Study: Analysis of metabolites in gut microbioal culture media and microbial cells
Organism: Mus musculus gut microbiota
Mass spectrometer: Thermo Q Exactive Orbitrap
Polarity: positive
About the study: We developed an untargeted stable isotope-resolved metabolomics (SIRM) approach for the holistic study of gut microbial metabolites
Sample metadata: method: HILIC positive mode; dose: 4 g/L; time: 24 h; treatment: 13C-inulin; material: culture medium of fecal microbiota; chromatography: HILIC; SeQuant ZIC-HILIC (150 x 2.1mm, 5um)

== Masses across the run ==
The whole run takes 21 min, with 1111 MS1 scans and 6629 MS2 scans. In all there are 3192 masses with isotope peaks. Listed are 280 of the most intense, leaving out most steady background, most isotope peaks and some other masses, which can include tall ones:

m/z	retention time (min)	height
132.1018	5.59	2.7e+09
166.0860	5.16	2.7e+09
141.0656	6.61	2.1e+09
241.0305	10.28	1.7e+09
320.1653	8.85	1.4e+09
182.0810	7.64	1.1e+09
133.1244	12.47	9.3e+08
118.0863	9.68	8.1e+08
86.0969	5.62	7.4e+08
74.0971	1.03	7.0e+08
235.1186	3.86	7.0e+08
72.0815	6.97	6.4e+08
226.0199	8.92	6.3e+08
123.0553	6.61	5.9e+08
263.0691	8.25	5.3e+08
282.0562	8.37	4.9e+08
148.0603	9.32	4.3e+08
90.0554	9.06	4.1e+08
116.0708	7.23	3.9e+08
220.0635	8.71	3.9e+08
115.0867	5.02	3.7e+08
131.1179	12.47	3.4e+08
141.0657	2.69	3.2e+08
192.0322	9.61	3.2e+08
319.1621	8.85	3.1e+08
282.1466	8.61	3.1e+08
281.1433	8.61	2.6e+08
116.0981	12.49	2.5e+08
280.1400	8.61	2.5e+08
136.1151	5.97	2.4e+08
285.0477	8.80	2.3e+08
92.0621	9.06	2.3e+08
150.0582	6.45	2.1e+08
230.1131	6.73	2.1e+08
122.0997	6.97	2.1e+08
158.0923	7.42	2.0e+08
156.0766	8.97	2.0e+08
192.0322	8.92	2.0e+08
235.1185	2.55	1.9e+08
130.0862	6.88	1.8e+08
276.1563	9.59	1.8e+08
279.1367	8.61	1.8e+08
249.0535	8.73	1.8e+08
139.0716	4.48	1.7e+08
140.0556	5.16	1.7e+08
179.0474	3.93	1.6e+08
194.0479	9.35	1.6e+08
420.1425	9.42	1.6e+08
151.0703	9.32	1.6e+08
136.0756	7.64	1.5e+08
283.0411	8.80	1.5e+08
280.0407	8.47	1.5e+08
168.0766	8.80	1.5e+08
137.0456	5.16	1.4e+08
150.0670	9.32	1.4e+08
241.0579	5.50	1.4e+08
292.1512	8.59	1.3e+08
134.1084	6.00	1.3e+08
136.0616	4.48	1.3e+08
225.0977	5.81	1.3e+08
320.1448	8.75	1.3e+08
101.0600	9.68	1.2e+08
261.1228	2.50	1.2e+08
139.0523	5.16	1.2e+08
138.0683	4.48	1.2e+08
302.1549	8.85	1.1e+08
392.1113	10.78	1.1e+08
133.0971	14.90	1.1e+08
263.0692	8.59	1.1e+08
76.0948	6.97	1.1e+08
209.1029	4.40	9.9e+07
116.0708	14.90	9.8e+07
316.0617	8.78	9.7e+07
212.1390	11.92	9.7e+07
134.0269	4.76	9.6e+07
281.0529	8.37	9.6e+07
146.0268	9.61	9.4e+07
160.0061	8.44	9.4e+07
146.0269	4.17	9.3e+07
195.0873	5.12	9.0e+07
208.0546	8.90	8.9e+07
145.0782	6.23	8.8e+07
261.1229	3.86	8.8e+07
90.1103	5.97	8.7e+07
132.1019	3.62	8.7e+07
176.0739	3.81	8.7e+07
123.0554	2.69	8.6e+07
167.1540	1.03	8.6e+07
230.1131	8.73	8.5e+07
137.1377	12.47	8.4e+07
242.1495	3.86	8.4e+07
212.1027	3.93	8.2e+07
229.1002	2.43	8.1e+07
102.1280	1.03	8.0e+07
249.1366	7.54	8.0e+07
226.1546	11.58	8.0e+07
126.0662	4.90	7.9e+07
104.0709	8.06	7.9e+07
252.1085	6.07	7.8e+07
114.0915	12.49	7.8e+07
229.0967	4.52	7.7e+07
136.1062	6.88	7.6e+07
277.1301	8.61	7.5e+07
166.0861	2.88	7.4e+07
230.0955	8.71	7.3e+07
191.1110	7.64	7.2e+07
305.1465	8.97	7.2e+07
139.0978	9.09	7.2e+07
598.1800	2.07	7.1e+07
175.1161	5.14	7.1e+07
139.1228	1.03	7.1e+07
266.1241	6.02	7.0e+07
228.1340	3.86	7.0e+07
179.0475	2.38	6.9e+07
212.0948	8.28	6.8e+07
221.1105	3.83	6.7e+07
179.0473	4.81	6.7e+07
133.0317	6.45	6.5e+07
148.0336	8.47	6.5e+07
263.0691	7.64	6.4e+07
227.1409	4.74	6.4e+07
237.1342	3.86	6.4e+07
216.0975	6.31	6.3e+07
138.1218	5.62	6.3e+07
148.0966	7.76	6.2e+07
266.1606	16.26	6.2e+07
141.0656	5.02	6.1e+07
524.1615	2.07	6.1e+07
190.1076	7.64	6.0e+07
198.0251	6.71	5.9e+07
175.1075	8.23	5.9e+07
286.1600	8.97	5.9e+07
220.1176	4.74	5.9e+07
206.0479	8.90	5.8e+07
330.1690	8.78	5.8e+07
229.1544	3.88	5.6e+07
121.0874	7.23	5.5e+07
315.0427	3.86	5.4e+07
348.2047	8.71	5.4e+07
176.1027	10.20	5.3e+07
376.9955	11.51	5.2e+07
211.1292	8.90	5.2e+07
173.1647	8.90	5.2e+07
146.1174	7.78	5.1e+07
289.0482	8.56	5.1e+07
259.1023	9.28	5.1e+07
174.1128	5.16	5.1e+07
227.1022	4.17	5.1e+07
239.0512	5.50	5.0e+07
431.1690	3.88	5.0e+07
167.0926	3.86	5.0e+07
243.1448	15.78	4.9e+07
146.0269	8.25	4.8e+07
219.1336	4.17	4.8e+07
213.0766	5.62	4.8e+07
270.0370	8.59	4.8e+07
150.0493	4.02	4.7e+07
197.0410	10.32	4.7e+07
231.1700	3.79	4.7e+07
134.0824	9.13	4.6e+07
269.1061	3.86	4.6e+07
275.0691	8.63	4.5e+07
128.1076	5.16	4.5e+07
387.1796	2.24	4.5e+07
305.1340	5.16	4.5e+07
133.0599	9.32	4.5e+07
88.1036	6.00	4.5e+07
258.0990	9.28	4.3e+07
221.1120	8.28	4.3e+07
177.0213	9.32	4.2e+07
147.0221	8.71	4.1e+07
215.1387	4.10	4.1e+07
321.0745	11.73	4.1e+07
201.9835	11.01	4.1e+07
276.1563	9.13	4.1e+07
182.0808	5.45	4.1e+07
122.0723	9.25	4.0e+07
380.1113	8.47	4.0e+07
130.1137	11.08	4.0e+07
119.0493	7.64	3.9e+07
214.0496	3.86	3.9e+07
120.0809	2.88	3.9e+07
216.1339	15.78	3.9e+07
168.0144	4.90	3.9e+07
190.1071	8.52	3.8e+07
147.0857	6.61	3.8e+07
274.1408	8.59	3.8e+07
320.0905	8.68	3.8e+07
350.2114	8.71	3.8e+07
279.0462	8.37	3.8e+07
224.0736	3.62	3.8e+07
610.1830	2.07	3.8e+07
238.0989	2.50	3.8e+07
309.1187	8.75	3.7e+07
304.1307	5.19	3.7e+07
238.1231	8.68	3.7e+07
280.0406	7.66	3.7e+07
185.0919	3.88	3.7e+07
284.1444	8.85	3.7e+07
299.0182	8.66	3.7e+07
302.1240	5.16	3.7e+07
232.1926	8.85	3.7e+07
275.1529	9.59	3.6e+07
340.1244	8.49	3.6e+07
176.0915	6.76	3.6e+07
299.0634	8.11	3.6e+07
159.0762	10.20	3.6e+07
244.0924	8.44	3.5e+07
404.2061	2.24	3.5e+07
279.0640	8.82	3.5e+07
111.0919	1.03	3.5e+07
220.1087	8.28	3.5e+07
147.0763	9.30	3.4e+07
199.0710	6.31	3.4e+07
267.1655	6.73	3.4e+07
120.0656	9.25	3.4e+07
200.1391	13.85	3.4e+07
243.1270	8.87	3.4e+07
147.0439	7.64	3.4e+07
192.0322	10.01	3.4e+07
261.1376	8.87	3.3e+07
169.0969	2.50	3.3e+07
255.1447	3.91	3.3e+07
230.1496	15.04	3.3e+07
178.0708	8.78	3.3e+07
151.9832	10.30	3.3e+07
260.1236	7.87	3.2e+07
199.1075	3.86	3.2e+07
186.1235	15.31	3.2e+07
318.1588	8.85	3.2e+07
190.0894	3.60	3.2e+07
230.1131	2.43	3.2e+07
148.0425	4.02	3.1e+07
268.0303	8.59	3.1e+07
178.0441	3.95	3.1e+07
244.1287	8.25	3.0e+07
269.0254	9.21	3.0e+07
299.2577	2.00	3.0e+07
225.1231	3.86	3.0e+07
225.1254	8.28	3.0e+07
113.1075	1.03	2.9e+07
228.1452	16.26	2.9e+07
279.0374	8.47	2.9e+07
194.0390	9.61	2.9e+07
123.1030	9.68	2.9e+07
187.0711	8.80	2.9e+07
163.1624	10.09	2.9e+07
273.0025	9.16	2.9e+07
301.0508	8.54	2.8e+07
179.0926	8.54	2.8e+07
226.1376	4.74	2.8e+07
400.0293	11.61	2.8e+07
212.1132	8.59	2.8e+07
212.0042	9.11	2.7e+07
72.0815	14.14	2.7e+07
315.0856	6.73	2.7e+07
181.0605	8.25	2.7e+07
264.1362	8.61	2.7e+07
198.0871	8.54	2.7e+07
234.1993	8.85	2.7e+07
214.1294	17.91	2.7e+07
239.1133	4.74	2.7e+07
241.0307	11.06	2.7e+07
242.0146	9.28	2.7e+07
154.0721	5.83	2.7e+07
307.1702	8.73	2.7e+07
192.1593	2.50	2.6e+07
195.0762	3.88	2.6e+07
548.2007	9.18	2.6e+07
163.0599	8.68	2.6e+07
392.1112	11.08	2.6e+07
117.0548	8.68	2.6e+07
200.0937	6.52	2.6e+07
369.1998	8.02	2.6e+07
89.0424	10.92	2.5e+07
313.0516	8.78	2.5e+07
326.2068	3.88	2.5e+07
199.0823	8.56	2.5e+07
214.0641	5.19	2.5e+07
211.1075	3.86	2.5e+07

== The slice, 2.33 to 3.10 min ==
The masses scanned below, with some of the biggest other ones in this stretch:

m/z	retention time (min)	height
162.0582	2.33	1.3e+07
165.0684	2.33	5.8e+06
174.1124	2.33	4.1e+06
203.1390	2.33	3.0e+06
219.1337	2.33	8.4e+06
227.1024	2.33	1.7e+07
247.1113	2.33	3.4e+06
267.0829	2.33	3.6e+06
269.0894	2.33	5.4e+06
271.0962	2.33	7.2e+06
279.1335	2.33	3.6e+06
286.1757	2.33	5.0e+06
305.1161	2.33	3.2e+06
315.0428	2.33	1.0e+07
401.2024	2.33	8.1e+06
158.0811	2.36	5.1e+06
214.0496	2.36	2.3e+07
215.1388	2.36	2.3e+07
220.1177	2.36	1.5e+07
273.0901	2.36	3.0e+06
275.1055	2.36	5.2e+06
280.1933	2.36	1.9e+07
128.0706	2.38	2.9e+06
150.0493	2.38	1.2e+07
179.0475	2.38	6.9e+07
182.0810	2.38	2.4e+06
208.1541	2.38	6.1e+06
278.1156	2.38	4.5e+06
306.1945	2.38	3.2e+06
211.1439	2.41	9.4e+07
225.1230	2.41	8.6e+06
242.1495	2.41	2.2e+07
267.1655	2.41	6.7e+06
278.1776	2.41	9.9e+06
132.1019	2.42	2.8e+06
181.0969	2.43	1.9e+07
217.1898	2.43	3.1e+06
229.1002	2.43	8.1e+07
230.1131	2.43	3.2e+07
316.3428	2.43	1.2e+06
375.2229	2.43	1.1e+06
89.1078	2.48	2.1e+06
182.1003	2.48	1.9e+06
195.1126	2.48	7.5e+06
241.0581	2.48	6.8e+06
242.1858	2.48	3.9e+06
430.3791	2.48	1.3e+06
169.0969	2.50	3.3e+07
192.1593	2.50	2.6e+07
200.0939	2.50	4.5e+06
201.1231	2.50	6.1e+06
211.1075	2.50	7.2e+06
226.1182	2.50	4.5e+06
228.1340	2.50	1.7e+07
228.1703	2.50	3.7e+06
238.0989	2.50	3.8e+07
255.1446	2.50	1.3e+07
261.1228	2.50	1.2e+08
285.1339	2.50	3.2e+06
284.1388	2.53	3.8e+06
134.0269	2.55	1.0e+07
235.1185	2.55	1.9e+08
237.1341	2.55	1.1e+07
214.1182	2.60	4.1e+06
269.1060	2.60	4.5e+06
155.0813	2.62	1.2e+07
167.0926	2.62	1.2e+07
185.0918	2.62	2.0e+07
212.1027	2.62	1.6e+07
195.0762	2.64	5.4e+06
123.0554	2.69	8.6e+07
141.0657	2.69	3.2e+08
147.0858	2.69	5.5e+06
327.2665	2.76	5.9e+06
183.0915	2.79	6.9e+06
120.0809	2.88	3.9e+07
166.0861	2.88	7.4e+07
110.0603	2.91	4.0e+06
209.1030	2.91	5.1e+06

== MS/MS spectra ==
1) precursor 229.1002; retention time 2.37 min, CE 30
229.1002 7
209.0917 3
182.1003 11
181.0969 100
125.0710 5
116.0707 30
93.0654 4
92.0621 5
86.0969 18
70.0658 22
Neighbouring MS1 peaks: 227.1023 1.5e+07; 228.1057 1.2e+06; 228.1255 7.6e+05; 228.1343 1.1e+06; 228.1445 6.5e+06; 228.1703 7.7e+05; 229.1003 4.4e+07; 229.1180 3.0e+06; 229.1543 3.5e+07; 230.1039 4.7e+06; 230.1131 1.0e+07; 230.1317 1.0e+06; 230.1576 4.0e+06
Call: [M+H]+ of C10H16N2O2S; a weak lead is cyclo(methionylpropyl), CSCCC1NC(=O)C2CCCN2C1=O or something close to it. (p = 0.56).
Peak formulas, by exact mass:
  229.1002 = C10H17N2O2S+ (precursor)
  181.0969 = C9H13N2O2+ (loss of CH4S)
  125.0710 = C6H9N2O+
  116.0707 = C5H10NO2+
  86.0969 = C5H12N+
  70.0658 = C4H8N+

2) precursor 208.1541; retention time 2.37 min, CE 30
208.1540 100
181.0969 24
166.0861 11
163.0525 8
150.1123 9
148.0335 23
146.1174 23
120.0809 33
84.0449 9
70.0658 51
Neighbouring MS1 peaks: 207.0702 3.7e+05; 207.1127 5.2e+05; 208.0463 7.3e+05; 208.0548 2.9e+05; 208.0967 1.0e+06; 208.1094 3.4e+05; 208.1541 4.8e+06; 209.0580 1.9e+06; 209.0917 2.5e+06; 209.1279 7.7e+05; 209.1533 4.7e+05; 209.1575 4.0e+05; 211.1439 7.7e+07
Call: C9H22NO4+; most likely C9H21NO4 as [M+H]+. No structure assigned. (p = 0.79).
Peak formulas, by exact mass:
  208.1540 = C9H22NO4+ (precursor)
  150.1123 = C6H16NO3+ (loss of C3H6O)
  146.1174 = C7H16NO2+ (loss of C2H6O2)
  120.0809 = C8H10N+
  84.0449 = C4H6NO+
  70.0658 = C4H8N+

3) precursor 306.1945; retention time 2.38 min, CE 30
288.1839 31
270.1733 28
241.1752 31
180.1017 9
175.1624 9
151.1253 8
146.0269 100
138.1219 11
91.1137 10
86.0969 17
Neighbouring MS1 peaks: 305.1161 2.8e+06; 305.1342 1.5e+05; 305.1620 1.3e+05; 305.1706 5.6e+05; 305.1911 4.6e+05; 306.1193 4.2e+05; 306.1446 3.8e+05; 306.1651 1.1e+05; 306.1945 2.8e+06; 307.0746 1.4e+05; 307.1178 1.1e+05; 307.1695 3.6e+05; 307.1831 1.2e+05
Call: Neutral losses: H2O to 288.1839, 2 H2O to 270.1733. Fragments with one fitting formula: 86.0969 C5H12N+.

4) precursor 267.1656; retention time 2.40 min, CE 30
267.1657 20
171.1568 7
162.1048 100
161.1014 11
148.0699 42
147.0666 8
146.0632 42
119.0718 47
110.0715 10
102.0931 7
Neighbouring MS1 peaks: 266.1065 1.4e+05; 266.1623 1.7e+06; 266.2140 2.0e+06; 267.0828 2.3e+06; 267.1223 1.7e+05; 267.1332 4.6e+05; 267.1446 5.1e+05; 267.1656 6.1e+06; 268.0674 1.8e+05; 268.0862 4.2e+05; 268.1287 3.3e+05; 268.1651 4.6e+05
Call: Fragments with one fitting formula: 110.0715 C5H8N3+.

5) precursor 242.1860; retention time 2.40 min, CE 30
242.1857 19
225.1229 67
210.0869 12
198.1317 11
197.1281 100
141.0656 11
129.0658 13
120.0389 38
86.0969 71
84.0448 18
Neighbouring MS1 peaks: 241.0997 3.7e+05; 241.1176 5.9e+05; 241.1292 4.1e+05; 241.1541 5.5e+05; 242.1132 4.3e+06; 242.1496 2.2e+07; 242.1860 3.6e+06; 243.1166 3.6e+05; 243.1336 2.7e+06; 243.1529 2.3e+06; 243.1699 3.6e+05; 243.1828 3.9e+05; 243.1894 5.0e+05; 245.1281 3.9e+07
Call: Ion formula probably C12H24N3O2+. The call may need more than this one scan. (p = 0.68) The spectrum may be mixed.
Peak formulas, by exact mass:
  242.1857 = C12H24N3O2+ (precursor)
  197.1281 = C10H17N2O2+ (loss of C2H7N)
  141.0656 = C6H9N2O2+
  129.0658 = C5H9N2O2+
  86.0969 = C5H12N+
  84.0448 = C4H6NO+

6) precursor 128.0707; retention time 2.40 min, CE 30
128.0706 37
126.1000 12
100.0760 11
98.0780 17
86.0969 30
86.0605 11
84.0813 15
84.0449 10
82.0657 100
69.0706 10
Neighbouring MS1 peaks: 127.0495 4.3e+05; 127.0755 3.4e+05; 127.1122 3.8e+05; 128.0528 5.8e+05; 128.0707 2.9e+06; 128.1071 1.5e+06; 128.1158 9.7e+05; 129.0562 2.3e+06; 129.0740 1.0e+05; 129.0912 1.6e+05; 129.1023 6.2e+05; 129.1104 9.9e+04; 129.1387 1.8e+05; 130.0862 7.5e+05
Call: Composition C6H10NO2+; not identified further. (p = 0.99).
Peak formulas, by exact mass:
  128.0706 = C6H10NO2+ (precursor)
  100.0760 = C5H10NO+ (loss of CO)
  86.0605 = C4H8NO+ (loss of C2H2O)
  84.0813 = C5H10N+ (loss of CO2)
  84.0449 = C4H6NO+ (loss of C2H4O)
  82.0657 = C5H8N+ (loss of CH2O2)
  69.0706 = C5H9+ (loss of CHNO2)

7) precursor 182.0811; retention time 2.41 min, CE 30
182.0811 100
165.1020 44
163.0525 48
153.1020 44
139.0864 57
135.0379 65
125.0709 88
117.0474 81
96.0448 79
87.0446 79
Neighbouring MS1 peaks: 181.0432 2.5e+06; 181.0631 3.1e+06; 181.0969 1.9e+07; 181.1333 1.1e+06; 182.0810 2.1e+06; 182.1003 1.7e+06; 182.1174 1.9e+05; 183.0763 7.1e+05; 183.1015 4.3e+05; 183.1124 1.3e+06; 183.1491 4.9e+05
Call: C9H12NO3+; most likely C9H11NO3 as [M+H]+. No structure assigned. The spectrum may be mixed.

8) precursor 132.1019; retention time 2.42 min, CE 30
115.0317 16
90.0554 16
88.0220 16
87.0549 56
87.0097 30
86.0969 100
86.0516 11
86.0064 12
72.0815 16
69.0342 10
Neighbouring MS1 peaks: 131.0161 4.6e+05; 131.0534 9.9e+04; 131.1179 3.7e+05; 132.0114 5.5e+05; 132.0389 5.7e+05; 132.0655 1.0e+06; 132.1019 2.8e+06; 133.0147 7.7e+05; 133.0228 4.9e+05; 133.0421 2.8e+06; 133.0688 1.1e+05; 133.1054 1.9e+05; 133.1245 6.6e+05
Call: Composition C6H14NO2+; not identified further. (p = 0.99).
Peak formulas, by exact mass:
  90.0554 = C3H8NO2+ (loss of C3H6)
  86.0969 = C5H12N+ (loss of CH2O2)
  72.0815 = C4H10N+ (loss of C2H4O2)
  69.0342 = C4H5O+

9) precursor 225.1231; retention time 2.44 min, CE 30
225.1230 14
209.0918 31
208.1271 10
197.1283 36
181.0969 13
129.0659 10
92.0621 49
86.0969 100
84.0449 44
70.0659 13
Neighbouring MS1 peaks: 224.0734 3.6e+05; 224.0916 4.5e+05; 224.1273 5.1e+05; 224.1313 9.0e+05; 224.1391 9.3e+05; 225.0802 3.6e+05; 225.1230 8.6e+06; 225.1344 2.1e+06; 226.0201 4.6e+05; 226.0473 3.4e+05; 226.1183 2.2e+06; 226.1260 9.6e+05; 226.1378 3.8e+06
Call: Composition C11H17N2O3+; not identified further. (p = 0.99).
Peak formulas, by exact mass:
  225.1230 = C11H17N2O3+ (precursor)
  209.0918 = C10H13N2O3+ (loss of CH4)
  197.1283 = C10H17N2O2+ (loss of CO)
  181.0969 = C9H13N2O2+ (loss of C2H4O)
  129.0659 = C5H9N2O2+ (loss of C6H8O)
  92.0621 = C7H8+•
  86.0969 = C5H12N+
  84.0449 = C4H6NO+
  70.0659 = C4H8N+

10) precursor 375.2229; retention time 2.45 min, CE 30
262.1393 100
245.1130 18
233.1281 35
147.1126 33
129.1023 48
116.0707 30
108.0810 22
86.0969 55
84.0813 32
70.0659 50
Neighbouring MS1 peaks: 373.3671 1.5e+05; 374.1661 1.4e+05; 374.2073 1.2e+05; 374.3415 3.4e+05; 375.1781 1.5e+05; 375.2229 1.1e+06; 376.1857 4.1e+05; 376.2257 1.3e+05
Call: [M+H]+ of C16H30N4O6; a weak lead is aspartylisoleucyllysine, CCC(C)C(NC(=O)C(N)CC(=O)O)C(=O)NC(CCCCN)C(=O)O or something close to it. (p = 0.51).
Peak formulas, by exact mass:
  262.1393 = C10H20N3O5+
  245.1130 = C10H17N2O5+
  233.1281 = C13H17N2O2+
  147.1126 = C6H15N2O2+
  129.1023 = C6H13N2O+
  116.0707 = C5H10NO2+
  108.0810 = C7H10N+
  86.0969 = C5H12N+
  84.0813 = C5H10N+
  70.0659 = C4H8N+

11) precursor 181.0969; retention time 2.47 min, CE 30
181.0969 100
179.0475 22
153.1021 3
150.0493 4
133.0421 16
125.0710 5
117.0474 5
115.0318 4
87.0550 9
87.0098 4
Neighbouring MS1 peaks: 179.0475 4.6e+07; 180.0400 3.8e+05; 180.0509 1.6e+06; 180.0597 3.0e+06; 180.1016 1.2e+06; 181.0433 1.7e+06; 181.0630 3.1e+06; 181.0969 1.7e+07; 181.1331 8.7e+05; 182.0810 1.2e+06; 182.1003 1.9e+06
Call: Ion formula probably C9H13N2O2+.

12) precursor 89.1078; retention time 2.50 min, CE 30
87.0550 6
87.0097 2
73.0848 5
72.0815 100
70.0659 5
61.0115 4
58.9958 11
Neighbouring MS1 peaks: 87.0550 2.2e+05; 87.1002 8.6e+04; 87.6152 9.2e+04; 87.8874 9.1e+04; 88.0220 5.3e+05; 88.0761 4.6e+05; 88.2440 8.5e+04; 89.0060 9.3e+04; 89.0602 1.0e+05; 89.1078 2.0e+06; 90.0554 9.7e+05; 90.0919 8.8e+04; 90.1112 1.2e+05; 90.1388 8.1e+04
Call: Neutral losses: NH3 to 72.0815. Fragments with one fitting formula: 72.0815 C4H10N+.

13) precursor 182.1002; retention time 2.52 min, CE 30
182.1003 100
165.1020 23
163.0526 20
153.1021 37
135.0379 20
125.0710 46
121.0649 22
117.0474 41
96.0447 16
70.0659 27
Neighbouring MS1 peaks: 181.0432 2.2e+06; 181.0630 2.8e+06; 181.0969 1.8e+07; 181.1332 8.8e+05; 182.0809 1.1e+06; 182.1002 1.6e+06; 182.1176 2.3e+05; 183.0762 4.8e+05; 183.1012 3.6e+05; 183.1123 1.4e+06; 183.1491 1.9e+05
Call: Composition C9H13N2O2+; not identified further. The selected precursor is its M+1 isotope peak. (p = 0.95)

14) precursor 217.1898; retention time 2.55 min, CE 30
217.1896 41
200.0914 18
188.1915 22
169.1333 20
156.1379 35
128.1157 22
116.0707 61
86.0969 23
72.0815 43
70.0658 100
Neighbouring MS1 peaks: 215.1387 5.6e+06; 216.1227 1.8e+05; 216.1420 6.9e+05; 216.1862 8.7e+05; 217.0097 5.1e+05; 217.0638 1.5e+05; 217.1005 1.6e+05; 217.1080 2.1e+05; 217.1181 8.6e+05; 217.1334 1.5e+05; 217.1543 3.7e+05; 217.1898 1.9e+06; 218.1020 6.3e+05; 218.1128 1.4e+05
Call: Fragments with one fitting formula: 116.0707 C5H10NO2+, 86.0969 C5H12N+, 72.0815 C4H10N+. The spectrum may be mixed.

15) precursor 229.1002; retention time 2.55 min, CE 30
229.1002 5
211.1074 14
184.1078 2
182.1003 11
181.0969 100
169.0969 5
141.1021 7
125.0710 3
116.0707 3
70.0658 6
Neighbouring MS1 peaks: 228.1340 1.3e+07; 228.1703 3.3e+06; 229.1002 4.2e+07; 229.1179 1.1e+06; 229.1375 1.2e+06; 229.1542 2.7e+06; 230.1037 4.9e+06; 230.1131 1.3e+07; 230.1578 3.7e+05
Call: Composition C10H17N2O2S+; not identified further. (p = 1.00).
Peak formulas, by exact mass:
  229.1002 = C10H17N2O2S+ (precursor)
  181.0969 = C9H13N2O2+ (loss of CH4S)
  169.0969 = C8H13N2O2+ (loss of C2H4S)
  141.1021 = C7H13N2O+ (loss of C3H4OS)
  70.0658 = C4H8N+

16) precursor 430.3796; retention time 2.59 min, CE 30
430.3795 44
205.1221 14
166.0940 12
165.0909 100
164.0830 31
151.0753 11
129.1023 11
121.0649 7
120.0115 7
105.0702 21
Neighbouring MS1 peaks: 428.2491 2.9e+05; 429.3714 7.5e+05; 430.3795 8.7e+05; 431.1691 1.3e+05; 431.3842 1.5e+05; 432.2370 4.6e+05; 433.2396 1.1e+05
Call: Fragments with one fitting formula: 129.1023 C6H13N2O+, 121.0649 C8H9O+, 105.0702 C8H9+.

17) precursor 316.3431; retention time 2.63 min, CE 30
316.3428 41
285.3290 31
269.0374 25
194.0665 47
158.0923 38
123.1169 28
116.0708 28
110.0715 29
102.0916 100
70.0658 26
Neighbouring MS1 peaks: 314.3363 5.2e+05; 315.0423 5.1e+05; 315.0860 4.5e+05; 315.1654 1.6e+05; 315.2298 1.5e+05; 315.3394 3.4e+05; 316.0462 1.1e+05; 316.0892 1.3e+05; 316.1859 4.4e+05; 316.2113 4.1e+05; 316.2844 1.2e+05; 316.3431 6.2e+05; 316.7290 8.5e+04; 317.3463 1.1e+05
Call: Fragments with one fitting formula: 116.0708 C5H10NO2+, 110.0715 C5H8N3+, 102.0916 C5H12NO+, 70.0658 C4H8N+. The spectrum may be mixed.

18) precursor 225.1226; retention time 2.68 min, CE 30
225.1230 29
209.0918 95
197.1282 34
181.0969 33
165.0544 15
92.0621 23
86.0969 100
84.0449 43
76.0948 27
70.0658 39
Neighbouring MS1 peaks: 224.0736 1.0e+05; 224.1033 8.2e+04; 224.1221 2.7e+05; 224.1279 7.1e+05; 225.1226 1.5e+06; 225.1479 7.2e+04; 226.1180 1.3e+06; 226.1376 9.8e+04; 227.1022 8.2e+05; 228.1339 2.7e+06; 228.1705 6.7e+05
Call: Composition C11H17N2O3+; not identified further. (p = 0.99).
Peak formulas, by exact mass:
  225.1230 = C11H17N2O3+ (precursor)
  209.0918 = C10H13N2O3+ (loss of CH4)
  197.1282 = C10H17N2O2+ (loss of CO)
  181.0969 = C9H13N2O2+ (loss of C2H4O)
  165.0544 = C9H9O3+ (loss of C2H8N2)
  92.0621 = C7H8+•
  86.0969 = C5H12N+
  84.0449 = C4H6NO+
  70.0658 = C4H8N+

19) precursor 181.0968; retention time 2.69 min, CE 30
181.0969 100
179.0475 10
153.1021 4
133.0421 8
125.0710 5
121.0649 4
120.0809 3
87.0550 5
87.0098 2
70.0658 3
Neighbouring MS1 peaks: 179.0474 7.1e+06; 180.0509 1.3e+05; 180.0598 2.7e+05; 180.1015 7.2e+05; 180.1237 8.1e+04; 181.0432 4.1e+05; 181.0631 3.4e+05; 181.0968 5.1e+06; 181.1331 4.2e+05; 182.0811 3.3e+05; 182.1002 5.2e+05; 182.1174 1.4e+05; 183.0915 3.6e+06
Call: Elutes with scan 15, whose fragments include this mass, so it may be a piece formed before the scan. Going by this scan only: Ion formula probably C9H13N2O2+. Possibly formed in the source.

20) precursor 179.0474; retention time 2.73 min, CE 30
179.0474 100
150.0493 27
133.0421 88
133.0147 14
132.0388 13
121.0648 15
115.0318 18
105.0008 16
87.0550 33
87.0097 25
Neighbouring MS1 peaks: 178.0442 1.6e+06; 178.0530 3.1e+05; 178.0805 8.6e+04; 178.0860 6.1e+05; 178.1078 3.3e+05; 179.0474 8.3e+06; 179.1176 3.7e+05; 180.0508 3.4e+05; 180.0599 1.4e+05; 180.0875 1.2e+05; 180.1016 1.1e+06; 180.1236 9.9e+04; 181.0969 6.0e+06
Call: Neutral losses: CH2O2 to 133.0421, CH2O2 + H2O to 115.0318. Fragments with one fitting formula: 87.0550 C3H7N2O+.

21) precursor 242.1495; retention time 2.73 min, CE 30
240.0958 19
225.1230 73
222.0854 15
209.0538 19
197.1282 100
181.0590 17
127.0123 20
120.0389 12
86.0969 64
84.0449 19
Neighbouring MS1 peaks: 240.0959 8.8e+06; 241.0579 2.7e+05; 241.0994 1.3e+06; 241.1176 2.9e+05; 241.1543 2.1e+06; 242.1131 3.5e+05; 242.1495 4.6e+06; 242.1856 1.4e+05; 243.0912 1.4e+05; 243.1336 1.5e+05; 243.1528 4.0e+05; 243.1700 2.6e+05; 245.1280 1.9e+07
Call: [M+H]+ of C11H19N3O3; a weak lead is CC(C)CC1NC(=O)C(CCC(N)=O)NC1=O or something close to it. (p = 0.51). Likely class: Carboxylic acids and derivatives.
Peak formulas, by exact mass:
  225.1230 = C11H17N2O3+ (loss of NH3)
  197.1282 = C10H17N2O2+ (loss of CH3NO)
  86.0969 = C5H12N+
  84.0449 = C4H6NO+
Possible structures for C11H19N3O3 [M+H]+ (probability):
  CC(C)CC1NC(=O)C(CCC(N)=O)NC1=O: 34%
  not listed: 66%

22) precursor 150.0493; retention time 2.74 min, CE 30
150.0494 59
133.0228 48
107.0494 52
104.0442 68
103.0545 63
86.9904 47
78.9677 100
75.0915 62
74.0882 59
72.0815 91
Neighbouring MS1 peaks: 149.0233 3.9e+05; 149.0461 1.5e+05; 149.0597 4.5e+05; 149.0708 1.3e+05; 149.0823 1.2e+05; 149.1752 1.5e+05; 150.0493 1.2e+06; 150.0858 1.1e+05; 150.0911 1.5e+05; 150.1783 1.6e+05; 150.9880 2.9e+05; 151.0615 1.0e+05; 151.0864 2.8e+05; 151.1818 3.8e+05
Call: Neutral losses: NH3 to 133.0228, CH2O2 to 104.0442. Fragments with one fitting formula: 103.0545 C8H7+.

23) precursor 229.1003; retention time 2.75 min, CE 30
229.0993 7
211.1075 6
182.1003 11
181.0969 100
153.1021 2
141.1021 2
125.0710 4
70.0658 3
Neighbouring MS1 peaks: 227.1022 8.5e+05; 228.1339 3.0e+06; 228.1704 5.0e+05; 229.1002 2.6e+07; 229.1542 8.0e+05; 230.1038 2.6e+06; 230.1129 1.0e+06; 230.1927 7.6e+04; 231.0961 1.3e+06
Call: [M+H]+ of C10H16N2O2S; a weak lead is cyclo(methionylpropyl), CSCCC1NC(=O)C2CCCN2C1=O or something close to it. (p = 0.59).
Peak formulas, by exact mass:
  229.0993 = C10H17N2O2S+ (precursor)
  181.0969 = C9H13N2O2+ (loss of CH4S)

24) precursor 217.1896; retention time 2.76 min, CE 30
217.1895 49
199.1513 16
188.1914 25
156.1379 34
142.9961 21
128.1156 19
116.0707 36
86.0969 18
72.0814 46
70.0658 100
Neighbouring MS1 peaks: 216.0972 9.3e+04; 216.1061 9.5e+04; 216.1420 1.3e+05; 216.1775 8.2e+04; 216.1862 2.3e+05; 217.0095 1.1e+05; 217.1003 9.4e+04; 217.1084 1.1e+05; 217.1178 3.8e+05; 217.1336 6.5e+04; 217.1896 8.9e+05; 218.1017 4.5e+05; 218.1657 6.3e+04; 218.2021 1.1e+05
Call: Fragments with one fitting formula: 116.0707 C5H10NO2+, 86.0969 C5H12N+.

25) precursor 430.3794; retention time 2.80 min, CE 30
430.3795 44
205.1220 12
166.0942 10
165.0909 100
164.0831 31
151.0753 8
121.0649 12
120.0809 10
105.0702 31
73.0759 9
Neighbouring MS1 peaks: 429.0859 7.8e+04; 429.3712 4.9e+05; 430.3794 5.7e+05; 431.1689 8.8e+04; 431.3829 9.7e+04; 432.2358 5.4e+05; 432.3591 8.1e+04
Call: Fragments with one fitting formula: 121.0649 C8H9O+, 120.0809 C8H10N+, 105.0702 C8H9+, 73.0759 C3H9N2+.

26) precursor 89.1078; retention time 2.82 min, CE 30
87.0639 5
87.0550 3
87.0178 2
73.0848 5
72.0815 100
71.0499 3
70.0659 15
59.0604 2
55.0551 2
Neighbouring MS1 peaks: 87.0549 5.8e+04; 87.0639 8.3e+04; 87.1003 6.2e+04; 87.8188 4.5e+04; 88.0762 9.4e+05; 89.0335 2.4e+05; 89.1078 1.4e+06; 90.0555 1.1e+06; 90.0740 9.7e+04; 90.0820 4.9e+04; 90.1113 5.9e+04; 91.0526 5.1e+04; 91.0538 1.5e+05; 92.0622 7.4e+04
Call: Neutral losses: NH3 to 72.0815. Fragments with one fitting formula: 72.0815 C4H10N+.

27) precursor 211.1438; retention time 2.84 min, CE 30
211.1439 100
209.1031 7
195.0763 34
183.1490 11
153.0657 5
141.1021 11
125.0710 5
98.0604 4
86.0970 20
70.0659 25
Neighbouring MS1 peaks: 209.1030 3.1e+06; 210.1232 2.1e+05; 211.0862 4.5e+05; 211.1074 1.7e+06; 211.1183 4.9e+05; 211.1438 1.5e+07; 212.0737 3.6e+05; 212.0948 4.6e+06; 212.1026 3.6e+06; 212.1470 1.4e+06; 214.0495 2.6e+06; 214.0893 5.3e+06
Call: C11H19N2O2+; most likely C11H18N2O2 as [M+H]+. No structure assigned. (p = 0.99). Likely class: Carboxylic acids and derivatives.
Peak formulas, by exact mass:
  211.1439 = C11H19N2O2+ (precursor)
  183.1490 = C10H19N2O+ (loss of CO)
  153.0657 = C7H9N2O2+ (loss of C4H10)
  141.1021 = C7H13N2O+ (loss of C4H6O)
  125.0710 = C6H9N2O+ (loss of C5H10O)
  98.0604 = C5H8NO+
  86.0970 = C5H12N+
  70.0659 = C4H8N+

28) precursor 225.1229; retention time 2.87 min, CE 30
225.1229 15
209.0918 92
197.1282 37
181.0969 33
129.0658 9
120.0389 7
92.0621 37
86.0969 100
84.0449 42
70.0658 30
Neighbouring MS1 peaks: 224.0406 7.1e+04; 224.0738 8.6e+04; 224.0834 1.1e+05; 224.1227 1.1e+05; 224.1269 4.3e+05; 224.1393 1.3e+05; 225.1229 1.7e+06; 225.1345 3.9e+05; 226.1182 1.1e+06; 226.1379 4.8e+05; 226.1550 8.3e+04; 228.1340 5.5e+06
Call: Elutes with scan 21, and the two masses fit one molecule, C11H19N3O3, as [M+H]+ there and [M+H-NH3]+ here. So this ion is probably C11H17N2O3+.
Peak formulas, by exact mass:
  225.1229 = C11H17N2O3+ (precursor)
  209.0918 = C10H13N2O3+ (loss of CH4)
  197.1282 = C10H17N2O2+ (loss of CO)
  181.0969 = C9H13N2O2+ (loss of C2H4O)
  129.0658 = C5H9N2O2+ (loss of C6H8O)
  92.0621 = C7H8+•
  86.0969 = C5H12N+
  84.0449 = C4H6NO+
  70.0658 = C4H8N+

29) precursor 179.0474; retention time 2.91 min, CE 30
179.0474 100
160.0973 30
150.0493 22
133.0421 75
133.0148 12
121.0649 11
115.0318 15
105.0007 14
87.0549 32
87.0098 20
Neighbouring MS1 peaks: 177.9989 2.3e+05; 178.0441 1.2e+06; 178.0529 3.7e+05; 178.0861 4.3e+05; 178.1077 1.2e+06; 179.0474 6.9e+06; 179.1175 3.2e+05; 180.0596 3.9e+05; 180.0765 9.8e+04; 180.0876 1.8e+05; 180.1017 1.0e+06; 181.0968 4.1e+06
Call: Neutral losses: CH2O2 to 133.0421, CH2O2 + H2O to 115.0318. Fragments with one fitting formula: 87.0549 C3H7N2O+.

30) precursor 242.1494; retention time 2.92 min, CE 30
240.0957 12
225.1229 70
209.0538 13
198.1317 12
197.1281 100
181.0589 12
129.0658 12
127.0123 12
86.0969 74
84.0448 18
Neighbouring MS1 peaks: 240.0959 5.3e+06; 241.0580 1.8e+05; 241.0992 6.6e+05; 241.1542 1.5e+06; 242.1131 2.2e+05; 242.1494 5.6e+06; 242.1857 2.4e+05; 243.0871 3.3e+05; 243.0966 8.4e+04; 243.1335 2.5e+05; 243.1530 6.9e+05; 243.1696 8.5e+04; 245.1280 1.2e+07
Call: [M+H]+ of C11H19N3O3; a weak lead is CC(C)CC1NC(=O)C(CCC(N)=O)NC1=O or something close to it. (p = 0.60). Likely class: Carboxylic acids and derivatives.
Peak formulas, by exact mass:
  225.1229 = C11H17N2O3+ (loss of NH3)
  197.1281 = C10H17N2O2+ (loss of CH3NO)
  129.0658 = C5H9N2O2+
  86.0969 = C5H12N+
  84.0448 = C4H6NO+

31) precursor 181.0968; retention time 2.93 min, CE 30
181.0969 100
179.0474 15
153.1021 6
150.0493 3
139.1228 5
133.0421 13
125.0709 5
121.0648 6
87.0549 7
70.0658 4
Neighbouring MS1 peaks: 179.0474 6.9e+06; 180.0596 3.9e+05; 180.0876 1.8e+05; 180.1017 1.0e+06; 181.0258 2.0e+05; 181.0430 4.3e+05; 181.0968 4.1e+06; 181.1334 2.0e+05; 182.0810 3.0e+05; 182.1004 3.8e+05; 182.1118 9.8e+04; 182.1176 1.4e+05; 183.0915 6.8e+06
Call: Elutes with scan 23, which has this ion among its fragments, so it may be a piece formed before the scan. Going by this scan only: Ion formula probably C9H13N2O2+. Possibly formed in the source.

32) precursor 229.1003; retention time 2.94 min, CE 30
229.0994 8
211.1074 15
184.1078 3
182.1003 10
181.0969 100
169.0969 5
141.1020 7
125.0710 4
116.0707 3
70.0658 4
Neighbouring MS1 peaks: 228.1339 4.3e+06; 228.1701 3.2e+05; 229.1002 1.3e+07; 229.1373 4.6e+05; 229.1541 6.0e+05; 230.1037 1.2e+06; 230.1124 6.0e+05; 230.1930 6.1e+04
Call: [M+H]+ of C10H16N2O2S; a weak lead is cyclo(methionylpropyl), CSCCC1NC(=O)C2CCCN2C1=O or something close to it. (p = 0.57).
Peak formulas, by exact mass:
  229.0994 = C10H17N2O2S+ (precursor)
  181.0969 = C9H13N2O2+ (loss of CH4S)
  169.0969 = C8H13N2O2+ (loss of C2H4S)
  141.1020 = C7H13N2O+ (loss of C3H4OS)
  125.0710 = C6H9N2O+
  70.0658 = C4H8N+

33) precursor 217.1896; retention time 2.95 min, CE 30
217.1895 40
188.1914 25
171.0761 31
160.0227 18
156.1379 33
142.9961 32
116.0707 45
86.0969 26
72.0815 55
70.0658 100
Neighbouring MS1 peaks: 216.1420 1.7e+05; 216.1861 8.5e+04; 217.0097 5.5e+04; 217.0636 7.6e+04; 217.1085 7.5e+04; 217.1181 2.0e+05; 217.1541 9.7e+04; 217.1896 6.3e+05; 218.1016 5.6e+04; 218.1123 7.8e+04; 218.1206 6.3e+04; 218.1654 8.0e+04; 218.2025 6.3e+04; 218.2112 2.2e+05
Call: Fragments with one fitting formula: 116.0707 C5H10NO2+, 86.0969 C5H12N+.

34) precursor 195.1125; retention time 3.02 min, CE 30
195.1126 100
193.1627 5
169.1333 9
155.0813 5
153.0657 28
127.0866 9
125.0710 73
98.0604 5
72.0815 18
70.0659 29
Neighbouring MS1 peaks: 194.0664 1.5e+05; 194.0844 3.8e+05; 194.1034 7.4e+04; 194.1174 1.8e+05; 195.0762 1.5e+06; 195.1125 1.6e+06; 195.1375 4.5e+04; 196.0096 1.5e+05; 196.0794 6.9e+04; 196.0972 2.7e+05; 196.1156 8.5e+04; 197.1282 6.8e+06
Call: C10H15N2O2+; most likely C10H14N2O2 as [M+H]+. No structure assigned. (p = 0.84) The spectrum may be mixed.
Peak formulas, by exact mass:
  195.1126 = C10H15N2O2+ (precursor)
  155.0813 = C7H11N2O2+ (loss of C3H4)
  153.0657 = C7H9N2O2+ (loss of C3H6)
  127.0866 = C6H11N2O+ (loss of C4H4O)
  125.0710 = C6H9N2O+ (loss of C4H6O)
  98.0604 = C5H8NO+ (loss of C5H7NO)
  72.0815 = C4H10N+
  70.0659 = C4H8N+
Possible structures for C10H14N2O2 [M+H]+ (probability):
  O=C1C2CCCN2C(=O)C2CCCN12: 14%
  C=CCC1NC(=O)C2CCCN2C1=O: 5%
  not listed: 81%

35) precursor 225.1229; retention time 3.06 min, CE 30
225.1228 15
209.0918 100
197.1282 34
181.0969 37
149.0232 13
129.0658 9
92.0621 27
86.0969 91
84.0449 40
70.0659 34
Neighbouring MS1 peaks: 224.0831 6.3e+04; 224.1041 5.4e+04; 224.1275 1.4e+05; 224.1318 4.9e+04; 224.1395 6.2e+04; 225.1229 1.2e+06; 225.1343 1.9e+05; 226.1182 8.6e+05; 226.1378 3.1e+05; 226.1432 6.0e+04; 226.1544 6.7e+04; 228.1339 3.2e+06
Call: This mass peaks at the same time as that of scan 21, and together they fit one molecule, C11H19N3O3, as [M+H]+ there and [M+H-NH3]+ here. The ion is then C11H17N2O3+.
Peak formulas, by exact mass:
  225.1228 = C11H17N2O3+ (precursor)
  209.0918 = C10H13N2O3+ (loss of CH4)
  197.1282 = C10H17N2O2+ (loss of CO)
  181.0969 = C9H13N2O2+ (loss of C2H4O)
  129.0658 = C5H9N2O2+ (loss of C6H8O)
  92.0621 = C7H8+•
  86.0969 = C5H12N+
  84.0449 = C4H6NO+
  70.0659 = C4H8N+

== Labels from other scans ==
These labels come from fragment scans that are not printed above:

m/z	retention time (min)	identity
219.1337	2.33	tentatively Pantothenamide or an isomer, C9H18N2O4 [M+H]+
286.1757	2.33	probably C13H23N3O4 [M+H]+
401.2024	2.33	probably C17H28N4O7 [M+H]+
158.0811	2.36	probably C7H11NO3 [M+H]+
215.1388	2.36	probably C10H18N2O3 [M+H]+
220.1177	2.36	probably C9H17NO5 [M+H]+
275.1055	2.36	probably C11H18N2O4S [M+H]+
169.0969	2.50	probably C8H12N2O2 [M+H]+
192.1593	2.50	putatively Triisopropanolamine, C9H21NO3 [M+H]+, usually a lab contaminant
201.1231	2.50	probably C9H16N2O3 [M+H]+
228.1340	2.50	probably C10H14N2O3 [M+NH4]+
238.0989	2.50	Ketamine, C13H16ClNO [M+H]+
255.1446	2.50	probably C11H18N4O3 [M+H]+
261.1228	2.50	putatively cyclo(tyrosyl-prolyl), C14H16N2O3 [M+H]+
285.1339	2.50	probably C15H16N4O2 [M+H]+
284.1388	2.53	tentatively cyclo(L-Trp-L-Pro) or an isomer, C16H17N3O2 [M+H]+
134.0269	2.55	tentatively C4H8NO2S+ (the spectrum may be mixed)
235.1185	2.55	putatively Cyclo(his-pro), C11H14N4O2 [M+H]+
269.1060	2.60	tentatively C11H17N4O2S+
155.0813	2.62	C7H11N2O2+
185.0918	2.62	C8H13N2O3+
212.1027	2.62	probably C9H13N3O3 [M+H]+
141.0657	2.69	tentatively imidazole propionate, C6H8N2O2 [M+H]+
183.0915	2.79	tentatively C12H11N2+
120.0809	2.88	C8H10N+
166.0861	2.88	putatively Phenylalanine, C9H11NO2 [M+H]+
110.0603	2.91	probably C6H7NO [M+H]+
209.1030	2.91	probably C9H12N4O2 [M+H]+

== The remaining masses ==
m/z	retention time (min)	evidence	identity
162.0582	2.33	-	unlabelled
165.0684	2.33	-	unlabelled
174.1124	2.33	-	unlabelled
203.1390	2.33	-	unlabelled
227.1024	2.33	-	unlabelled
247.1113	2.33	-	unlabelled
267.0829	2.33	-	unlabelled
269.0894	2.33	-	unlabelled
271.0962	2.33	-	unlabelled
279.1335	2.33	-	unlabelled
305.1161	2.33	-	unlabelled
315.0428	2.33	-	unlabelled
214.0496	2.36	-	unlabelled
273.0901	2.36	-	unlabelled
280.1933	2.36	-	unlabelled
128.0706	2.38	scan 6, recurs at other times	C6H10NO2+ (perhaps background, or a peak's tail)
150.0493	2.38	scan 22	unlabelled
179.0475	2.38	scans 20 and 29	unlabelled
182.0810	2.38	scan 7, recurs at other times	probably C9H11NO3 [M+H]+ (the spectrum may be mixed) (perhaps background, or a peak's tail)
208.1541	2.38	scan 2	probably C9H21NO4 [M+H]+
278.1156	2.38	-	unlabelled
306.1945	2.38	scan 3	unlabelled
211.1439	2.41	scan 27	probably C11H18N2O2 [M+H]+
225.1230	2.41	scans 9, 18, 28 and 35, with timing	probably [M+H-NH3]+ of the molecule that gives 242.1495 (tentatively CC(C)CC1NC(=O)C(CCC(N)=O)NC1=O or an isomer)
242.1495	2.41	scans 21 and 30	tentatively CC(C)CC1NC(=O)C(CCC(N)=O)NC1=O or an isomer, C11H19N3O3 [M+H]+
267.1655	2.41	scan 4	unlabelled
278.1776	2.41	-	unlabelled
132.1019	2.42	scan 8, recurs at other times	C6H14NO2+ (perhaps background, or a peak's tail)
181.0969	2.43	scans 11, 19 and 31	tentatively C9H13N2O2+
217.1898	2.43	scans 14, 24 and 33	unlabelled
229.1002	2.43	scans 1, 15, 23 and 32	tentatively cyclo(methionylpropyl) or an isomer, C10H16N2O2S [M+H]+
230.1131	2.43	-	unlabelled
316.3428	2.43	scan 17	unlabelled
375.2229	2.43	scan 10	tentatively aspartylisoleucyllysine or an isomer, C16H30N4O6 [M+H]+
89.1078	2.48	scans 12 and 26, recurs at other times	unlabelled (perhaps background, or a peak's tail)
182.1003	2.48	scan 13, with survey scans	probably an isotope peak of 180.1016
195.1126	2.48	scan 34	probably C10H14N2O2 [M+H]+ (the spectrum may be mixed)
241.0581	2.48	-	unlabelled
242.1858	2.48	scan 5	tentatively C12H24N3O2+ (the spectrum may be mixed)
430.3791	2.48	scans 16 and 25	unlabelled
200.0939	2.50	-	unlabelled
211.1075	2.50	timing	probably [M+H]+ of the molecule that gives 228.1340 (C10H14N2O3)
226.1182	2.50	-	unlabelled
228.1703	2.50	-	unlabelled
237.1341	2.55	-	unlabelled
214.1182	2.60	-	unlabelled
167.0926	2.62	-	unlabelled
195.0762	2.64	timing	probably [M+H-NH3]+ of the molecule that gives 212.1027 (C9H13N3O3)
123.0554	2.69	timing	probably [M+H-H2O]+ of the molecule that gives 141.0657 (tentatively imidazole propionate)
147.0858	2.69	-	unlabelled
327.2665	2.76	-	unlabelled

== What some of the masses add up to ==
- At 2.41 min, 2 masses probably come from one molecule, tentatively CC(C)CC1NC(=O)C(CCC(N)=O)NC1=O or an isomer (C11H19N3O3): 242.1495 [M+H]+ and 225.1230 [M+H-NH3]+.
- At 2.50 min, 2 masses probably come from one molecule, C10H14N2O3: 228.1340 [M+NH4]+ and 211.1075 [M+H]+.
- At 2.62 min, 2 masses probably come from one molecule, C9H13N3O3: 212.1027 [M+H]+ and 195.0762 [M+H-NH3]+.
- At 2.69 min, 2 masses probably come from one molecule, tentatively imidazole propionate (C6H8N2O2): 141.0657 [M+H]+ and 123.0554 [M+H-H2O]+.